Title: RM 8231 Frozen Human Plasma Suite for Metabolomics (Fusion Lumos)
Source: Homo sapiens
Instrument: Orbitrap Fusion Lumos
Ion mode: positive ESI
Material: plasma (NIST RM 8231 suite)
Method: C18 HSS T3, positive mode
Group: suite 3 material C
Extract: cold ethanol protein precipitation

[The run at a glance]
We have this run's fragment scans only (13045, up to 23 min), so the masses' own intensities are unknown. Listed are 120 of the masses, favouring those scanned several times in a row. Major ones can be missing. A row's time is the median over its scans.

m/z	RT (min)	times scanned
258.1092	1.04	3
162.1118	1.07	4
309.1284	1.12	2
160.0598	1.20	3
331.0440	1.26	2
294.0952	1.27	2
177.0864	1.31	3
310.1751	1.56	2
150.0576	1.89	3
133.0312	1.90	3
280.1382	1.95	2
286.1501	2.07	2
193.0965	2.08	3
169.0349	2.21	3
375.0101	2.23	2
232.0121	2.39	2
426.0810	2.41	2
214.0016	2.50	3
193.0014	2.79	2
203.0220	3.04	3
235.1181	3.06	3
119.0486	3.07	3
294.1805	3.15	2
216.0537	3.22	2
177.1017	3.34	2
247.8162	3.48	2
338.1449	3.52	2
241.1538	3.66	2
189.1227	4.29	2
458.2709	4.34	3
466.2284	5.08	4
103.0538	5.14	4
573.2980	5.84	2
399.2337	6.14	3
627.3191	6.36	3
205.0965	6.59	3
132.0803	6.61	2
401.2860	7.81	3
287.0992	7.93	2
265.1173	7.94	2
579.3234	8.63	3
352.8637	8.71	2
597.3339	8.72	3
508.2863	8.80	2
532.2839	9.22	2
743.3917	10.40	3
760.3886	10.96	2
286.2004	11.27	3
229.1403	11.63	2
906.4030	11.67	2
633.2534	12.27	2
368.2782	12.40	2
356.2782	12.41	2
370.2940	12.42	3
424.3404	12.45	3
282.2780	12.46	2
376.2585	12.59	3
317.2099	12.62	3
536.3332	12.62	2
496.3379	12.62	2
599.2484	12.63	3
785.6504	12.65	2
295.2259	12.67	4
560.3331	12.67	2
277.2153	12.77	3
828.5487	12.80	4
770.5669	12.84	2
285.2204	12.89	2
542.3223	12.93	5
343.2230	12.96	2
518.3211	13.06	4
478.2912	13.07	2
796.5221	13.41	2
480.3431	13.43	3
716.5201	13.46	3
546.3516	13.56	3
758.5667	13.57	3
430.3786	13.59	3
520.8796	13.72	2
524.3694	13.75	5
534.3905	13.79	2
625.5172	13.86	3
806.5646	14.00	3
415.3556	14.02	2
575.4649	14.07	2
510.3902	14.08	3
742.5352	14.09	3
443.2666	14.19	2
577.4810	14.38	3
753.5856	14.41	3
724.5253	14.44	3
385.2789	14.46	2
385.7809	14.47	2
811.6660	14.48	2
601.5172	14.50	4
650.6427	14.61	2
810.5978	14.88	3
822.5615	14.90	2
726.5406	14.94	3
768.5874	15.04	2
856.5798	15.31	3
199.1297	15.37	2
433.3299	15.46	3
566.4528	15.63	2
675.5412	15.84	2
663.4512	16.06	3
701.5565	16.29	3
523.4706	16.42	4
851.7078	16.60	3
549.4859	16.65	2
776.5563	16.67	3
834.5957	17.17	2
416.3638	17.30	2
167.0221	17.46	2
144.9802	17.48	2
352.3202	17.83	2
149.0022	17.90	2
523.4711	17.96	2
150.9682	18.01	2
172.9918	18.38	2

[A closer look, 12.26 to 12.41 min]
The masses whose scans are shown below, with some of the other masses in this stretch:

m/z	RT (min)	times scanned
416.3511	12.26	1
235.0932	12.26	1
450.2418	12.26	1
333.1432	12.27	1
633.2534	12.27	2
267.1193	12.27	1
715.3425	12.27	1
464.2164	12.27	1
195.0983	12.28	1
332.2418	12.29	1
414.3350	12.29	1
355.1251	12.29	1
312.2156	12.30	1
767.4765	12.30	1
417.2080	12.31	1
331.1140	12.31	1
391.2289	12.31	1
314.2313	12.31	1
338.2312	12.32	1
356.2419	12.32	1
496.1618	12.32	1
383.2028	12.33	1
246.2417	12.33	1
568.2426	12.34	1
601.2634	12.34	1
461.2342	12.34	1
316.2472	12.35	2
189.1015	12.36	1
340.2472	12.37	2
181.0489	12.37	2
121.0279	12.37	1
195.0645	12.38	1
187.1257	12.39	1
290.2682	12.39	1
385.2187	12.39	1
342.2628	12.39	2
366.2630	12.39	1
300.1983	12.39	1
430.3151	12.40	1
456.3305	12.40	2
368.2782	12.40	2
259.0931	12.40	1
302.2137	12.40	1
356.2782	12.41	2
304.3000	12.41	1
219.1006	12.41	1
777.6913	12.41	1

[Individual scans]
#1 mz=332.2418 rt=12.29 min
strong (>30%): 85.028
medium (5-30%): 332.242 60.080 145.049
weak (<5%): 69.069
Lipid: CAR 10:0;O (C17H33NO5, [M+H]+).
Peak assignments:
  60.080: C3H10N+
  69.069: C5H9+
  85.028: C4H5O2+
  145.049: C6H9O4+
  332.242: C17H34NO5+ (precursor)

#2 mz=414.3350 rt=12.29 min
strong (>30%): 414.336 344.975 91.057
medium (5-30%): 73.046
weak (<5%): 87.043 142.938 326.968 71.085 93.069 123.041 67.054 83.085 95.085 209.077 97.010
Fragments with one fitting formula: 95.085 C7H11+, 93.069 C7H9+, 87.043 C4H7O2+, 83.085 C6H11+, 71.085 C5H11+, 67.054 C5H7+. No confident formula. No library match.

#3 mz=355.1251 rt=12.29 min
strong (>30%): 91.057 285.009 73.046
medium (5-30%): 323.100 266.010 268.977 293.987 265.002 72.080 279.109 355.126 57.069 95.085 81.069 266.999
Ion formula probably C17H20N2NaO5+. This ion alone may not settle the call. Much of the strong signal is not assigned to this ion.

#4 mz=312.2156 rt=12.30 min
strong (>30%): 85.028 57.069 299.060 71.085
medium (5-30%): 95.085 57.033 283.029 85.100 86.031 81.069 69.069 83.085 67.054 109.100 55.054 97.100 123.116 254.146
The ion is C17H30NO4+. Estimated probability 0.96.
Peak assignments:
  55.054: C4H7+
  57.033: C3H5O+
  57.069: C4H9+
  67.054: C5H7+
  69.069: C5H9+
  71.085: C5H11+
  81.069: C6H9+
  83.085: C6H11+
  85.028: C4H5O2+
  85.100: C6H13+
  95.085: C7H11+
  97.100: C7H13+
  109.100: C8H13+
  123.116: C9H15+

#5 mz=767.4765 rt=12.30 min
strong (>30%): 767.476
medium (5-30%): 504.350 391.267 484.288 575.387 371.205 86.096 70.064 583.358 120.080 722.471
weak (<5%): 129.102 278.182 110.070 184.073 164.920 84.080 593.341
Fragments with one fitting formula: 129.102 C6H13N2O+, 120.080 C8H10N+, 110.070 C5H8N3+, 86.096 C5H12N+, 84.080 C5H10N+, 70.064 C4H8N+. No confident formula. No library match.

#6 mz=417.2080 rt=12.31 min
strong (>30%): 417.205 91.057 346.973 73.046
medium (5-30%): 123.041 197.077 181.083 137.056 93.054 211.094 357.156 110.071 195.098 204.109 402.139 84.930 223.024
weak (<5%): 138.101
Fragments with one fitting formula: 110.071 C5H8N3+, 93.054 C3H9O3+. No confident formula. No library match.

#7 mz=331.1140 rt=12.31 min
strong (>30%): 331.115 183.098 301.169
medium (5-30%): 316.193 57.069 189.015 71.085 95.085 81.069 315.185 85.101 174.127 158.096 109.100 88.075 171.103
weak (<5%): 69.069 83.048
Ion formula probably C16H20NaO6+. This ion alone may not settle the call. Estimated probability 0.66.
Peak assignments:
  57.069: C4H9+
  69.069: C5H9+
  71.085: C5H11+
  81.069: C6H9+
  83.048: C5H7O+
  85.101: C6H13+
  95.085: C7H11+
  109.100: C8H13+
  183.098: C8H16NaO3+
  189.015: C8H6NaO4+
  331.115: C16H20NaO6+ (precursor)

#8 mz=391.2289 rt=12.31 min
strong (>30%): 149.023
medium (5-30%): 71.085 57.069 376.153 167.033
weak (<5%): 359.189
Fragments with one fitting formula: 71.085 C5H11+, 57.069 C4H9+. No confident formula. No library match.

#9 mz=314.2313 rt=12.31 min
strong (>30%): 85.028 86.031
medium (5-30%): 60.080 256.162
acylcarnitine; CAR 10:1; C17H31NO4; [M+H]+.
Peak assignments:
  60.080: C3H10N+
  85.028: C4H5O2+

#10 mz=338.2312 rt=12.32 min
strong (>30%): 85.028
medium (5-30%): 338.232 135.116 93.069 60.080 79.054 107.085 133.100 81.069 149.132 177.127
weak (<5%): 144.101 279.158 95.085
[M+H]+ of CAR 12:3, C19H31NO4 (rule-based lipid annotation). The chain is known only by its carbons and double bonds.
Peak assignments:
  60.080: C3H10N+
  79.054: C6H7+
  81.069: C6H9+
  85.028: C4H5O2+
  93.069: C7H9+
  95.085: C7H11+
  107.085: C8H11+
  133.100: C10H13+
  135.116: C10H15+
  144.101: C7H14NO2+
  149.132: C11H17+
  177.127: C12H17O+
  279.158: C16H23O4+ (loss of C3H9N)
  338.232: C19H32NO4+ (precursor)

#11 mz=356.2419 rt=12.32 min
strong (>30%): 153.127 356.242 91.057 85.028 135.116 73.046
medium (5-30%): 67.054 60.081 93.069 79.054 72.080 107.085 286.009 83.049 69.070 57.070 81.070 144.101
Ion C19H34NO5+, likely [M+H]+ of C19H33NO5; structure open. Estimated probability 0.79. Likely class: Fatty Acyls.
Peak assignments:
  57.070: C4H9+
  60.081: C3H10N+
  67.054: C5H7+
  69.070: C5H9+
  72.080: C4H10N+
  79.054: C6H7+
  81.070: C6H9+
  83.049: C5H7O+
  85.028: C4H5O2+
  93.069: C7H9+
  107.085: C8H11+
  135.116: C10H15+
  144.101: C7H14NO2+
  153.127: C10H17O+
  356.242: C19H34NO5+ (precursor)

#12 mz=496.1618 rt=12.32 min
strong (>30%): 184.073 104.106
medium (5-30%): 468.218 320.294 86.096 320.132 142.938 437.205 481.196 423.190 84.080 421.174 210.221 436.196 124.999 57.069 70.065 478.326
Fragments with one fitting formula: 104.106 C5H14NO+, 86.096 C5H12N+, 84.080 C5H10N+, 70.065 C4H8N+, 57.069 C4H9+. No confident formula. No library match.

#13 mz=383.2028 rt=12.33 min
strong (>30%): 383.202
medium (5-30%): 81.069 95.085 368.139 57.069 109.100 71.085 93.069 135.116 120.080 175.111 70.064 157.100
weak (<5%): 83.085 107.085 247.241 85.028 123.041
Fragments with one fitting formula: 157.100 C12H13+, 135.116 C10H15+, 120.080 C8H10N+, 109.100 C8H13+, 107.085 C8H11+, 95.085 C7H11+, 93.069 C7H9+, 85.028 C4H5O2+, 83.085 C6H11+, 81.069 C6H9+, 71.085 C5H11+, 70.064 C4H8N+, 57.069 C4H9+. No confident formula. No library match.

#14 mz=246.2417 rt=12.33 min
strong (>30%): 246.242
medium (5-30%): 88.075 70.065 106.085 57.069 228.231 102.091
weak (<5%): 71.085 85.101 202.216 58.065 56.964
The ion is C14H32NO2+. Estimated probability 1.00.
Peak assignments:
  57.069: C4H9+
  71.085: C5H11+
  85.101: C6H13+
  202.216: C12H28NO+ (loss of C2H4O)
  228.231: C14H30NO+ (loss of H2O)
  246.242: C14H32NO2+ (precursor)

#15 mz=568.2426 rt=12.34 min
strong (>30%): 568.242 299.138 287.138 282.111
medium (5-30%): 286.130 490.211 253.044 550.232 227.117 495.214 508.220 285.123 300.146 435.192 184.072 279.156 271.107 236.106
Ion C33H34N3O6+, likely [M+H]+ of C33H33N3O6; structure open. Estimated probability 0.90. Likely class: Tetrapyrroles and derivatives.
Peak assignments:
  227.117: C14H15N2O+
  236.106: C16H14NO+
  253.044: C10H9N2O6+
  271.107: C15H15N2O3+
  279.156: C14H21N3O3+•
  282.111: C17H16NO3+
  286.130: C16H18N2O3+•
  287.138: C16H19N2O3+
  299.138: C17H19N2O3+
  300.146: C17H20N2O3+•
  435.192: C30H27O3+
  495.214: C32H31O5+ (loss of CH3N3O)
  508.220: C31H30N3O4+ (loss of C2H4O2)
  550.232: C33H32N3O5+ (loss of H2O)
  568.242: C33H34N3O6+ (precursor)

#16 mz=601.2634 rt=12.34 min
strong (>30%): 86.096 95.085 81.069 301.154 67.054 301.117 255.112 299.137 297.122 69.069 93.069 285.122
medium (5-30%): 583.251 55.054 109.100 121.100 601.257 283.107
Ion formula probably C33H37N4O7+. Estimated probability 0.53.
Peak assignments:
  55.054: C4H7+
  67.054: C5H7+
  69.069: C5H9+
  81.069: C6H9+
  86.096: C5H12N+
  93.069: C7H9+
  95.085: C7H11+
  109.100: C8H13+
  121.100: C9H13+
  285.122: C16H17N2O3+
  299.137: C17H19N2O3+
  301.117: C16H17N2O4+
  583.251: C33H35N4O6+ (loss of H2O)
  601.257: C33H37N4O7+ (precursor)

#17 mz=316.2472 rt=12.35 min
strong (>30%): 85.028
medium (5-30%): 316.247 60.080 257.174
C17H33NO4, seen as [M+H]+: CAR 10:0. Branching and the place of the chain on the backbone are not determined. (acylcarnitine).
Peak assignments:
  60.080: C3H10N+
  85.028: C4H5O2+
  257.174: C14H25O4+ (loss of C3H9N)
  316.247: C17H34NO4+ (precursor)

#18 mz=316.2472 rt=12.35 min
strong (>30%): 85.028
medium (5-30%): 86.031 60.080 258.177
Lipid CAR 10:0 (C17H33NO4, [M+H]+), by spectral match. Compound class: acylcarnitine.
Peak assignments:
  60.080: C3H10N+
  85.028: C4H5O2+

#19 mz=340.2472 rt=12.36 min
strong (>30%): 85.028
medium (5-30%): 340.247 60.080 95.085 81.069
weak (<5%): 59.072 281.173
Lipid: CAR 12:2 (C19H33NO4, [M+H]+).
Peak assignments:
  60.080: C3H10N+
  81.069: C6H9+
  85.028: C4H5O2+
  95.085: C7H11+
  281.173: C16H25O4+ (loss of C3H9N)
  340.247: C19H34NO4+ (precursor)

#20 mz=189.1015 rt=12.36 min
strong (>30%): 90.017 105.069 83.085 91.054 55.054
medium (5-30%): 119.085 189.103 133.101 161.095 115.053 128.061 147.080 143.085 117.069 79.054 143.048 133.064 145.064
Ion C11H13N2O+, likely [M+H]+ of C11H12N2O; structure open. A better scan would help confirm this. Estimated probability 0.71.
Peak assignments:
  55.054: C4H7+
  79.054: C6H7+
  91.054: C7H7+ (loss of C4H6N2O)
  105.069: C8H9+ (loss of C3H4N2O)
  115.053: C9H7+ (loss of C2H6N2O)
  117.069: C9H9+ (loss of C2H4N2O)
  119.085: C9H11+ (loss of C2H2N2O)
  128.061: C10H8+•
  133.064: C9H9O+ (loss of C2H4N2)
  133.101: C10H13+ (loss of CN2O)
  143.048: C10H7O+ (loss of CH6N2)
  145.064: C10H9O+ (loss of CH4N2)
  147.080: C10H11O+ (loss of CH2N2)
  189.103: C11H13N2O+ (precursor)

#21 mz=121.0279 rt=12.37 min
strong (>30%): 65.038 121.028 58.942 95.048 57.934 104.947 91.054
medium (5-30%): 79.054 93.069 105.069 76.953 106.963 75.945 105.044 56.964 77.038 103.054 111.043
[M+H-H2O]+ of C7H6O3; best candidate, uncertain: Salicylic acid, O=C(O)c1ccccc1O. Much of the strong signal is not assigned to this ion.

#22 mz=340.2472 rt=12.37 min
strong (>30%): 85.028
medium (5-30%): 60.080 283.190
The ion is C19H34NO4+. Estimated probability 1.00. Likely class: Fatty Acyls.
Peak assignments:
  60.080: C3H10N+
  85.028: C4H5O2+
  283.190: C16H27O4+ (loss of C3H7N)

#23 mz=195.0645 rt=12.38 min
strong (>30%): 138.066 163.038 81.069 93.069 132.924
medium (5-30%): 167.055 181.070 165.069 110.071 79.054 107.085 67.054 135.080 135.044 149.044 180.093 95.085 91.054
The ion is C10H11O4+. Estimated probability 0.99.
Peak assignments:
  67.054: C5H7+
  79.054: C6H7+
  81.069: C6H9+
  91.054: C7H7+
  93.069: C7H9+
  95.085: C7H11+ (loss of C3O4)
  107.085: C8H11+ (loss of C2O4)
  135.044: C8H7O2+ (loss of C2H4O2)
  163.038: C9H7O3+ (loss of CH4O)

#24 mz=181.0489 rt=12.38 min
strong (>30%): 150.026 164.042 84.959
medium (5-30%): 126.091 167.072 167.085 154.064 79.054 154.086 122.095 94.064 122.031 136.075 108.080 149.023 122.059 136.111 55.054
Ion C9H9O4+, likely [M+H]+ of C9H8O4; structure open. Much of the strong signal is not assigned to this ion.

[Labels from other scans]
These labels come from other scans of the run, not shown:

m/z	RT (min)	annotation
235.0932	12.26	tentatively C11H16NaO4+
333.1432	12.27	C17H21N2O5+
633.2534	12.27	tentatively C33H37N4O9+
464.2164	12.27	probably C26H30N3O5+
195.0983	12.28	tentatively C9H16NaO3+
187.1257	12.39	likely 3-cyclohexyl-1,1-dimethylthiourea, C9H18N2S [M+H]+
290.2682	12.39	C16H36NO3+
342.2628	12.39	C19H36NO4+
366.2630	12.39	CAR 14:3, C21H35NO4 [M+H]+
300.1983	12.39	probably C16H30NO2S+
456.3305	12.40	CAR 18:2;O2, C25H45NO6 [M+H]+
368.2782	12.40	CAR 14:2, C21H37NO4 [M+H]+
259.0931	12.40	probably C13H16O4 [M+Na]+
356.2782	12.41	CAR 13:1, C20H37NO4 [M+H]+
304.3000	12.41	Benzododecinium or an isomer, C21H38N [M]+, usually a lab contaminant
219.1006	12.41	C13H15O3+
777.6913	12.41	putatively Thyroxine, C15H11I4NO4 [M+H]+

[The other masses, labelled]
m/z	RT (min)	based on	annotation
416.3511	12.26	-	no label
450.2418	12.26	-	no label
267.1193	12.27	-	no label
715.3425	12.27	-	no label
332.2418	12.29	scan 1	CAR 10:0;O, C17H33NO5 [M+H]+
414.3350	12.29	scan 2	no label
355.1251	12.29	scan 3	tentatively C17H20N2NaO5+ (the spectrum may be mixed)
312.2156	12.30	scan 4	C17H30NO4+
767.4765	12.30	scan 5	no label
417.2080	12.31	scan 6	no label
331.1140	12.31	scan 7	tentatively C16H20NaO6+
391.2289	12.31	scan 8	no label
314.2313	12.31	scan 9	CAR 10:1, C17H31NO4 [M+H]+
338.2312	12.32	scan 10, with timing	CAR 12:3, C19H31NO4 [M+H]+, though it may just be [M+H-H2O]+ of the molecule that gives 356.2419 (C19H33NO5)
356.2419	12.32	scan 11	probably C19H33NO5 [M+H]+
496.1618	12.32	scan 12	no label
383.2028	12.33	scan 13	no label
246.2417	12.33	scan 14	C14H32NO2+
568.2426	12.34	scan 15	probably C33H33N3O6 [M+H]+
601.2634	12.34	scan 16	tentatively C33H37N4O7+
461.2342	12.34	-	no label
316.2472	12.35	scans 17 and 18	putatively CAR 10:0, C17H33NO4 [M+H]+
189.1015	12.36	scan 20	probably C11H12N2O [M+H]+
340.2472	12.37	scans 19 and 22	CAR 12:2, C19H33NO4 [M+H]+
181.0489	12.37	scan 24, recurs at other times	probably C9H8O4 [M+H]+ (the spectrum may be mixed) (perhaps background, or a peak's tail)
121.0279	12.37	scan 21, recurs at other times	tentatively Salicylic acid, C7H6O3 [M+H-H2O]+ (the spectrum may be mixed) (perhaps background, or a peak's tail)
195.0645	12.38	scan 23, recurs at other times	C10H11O4+ (perhaps background, or a peak's tail)
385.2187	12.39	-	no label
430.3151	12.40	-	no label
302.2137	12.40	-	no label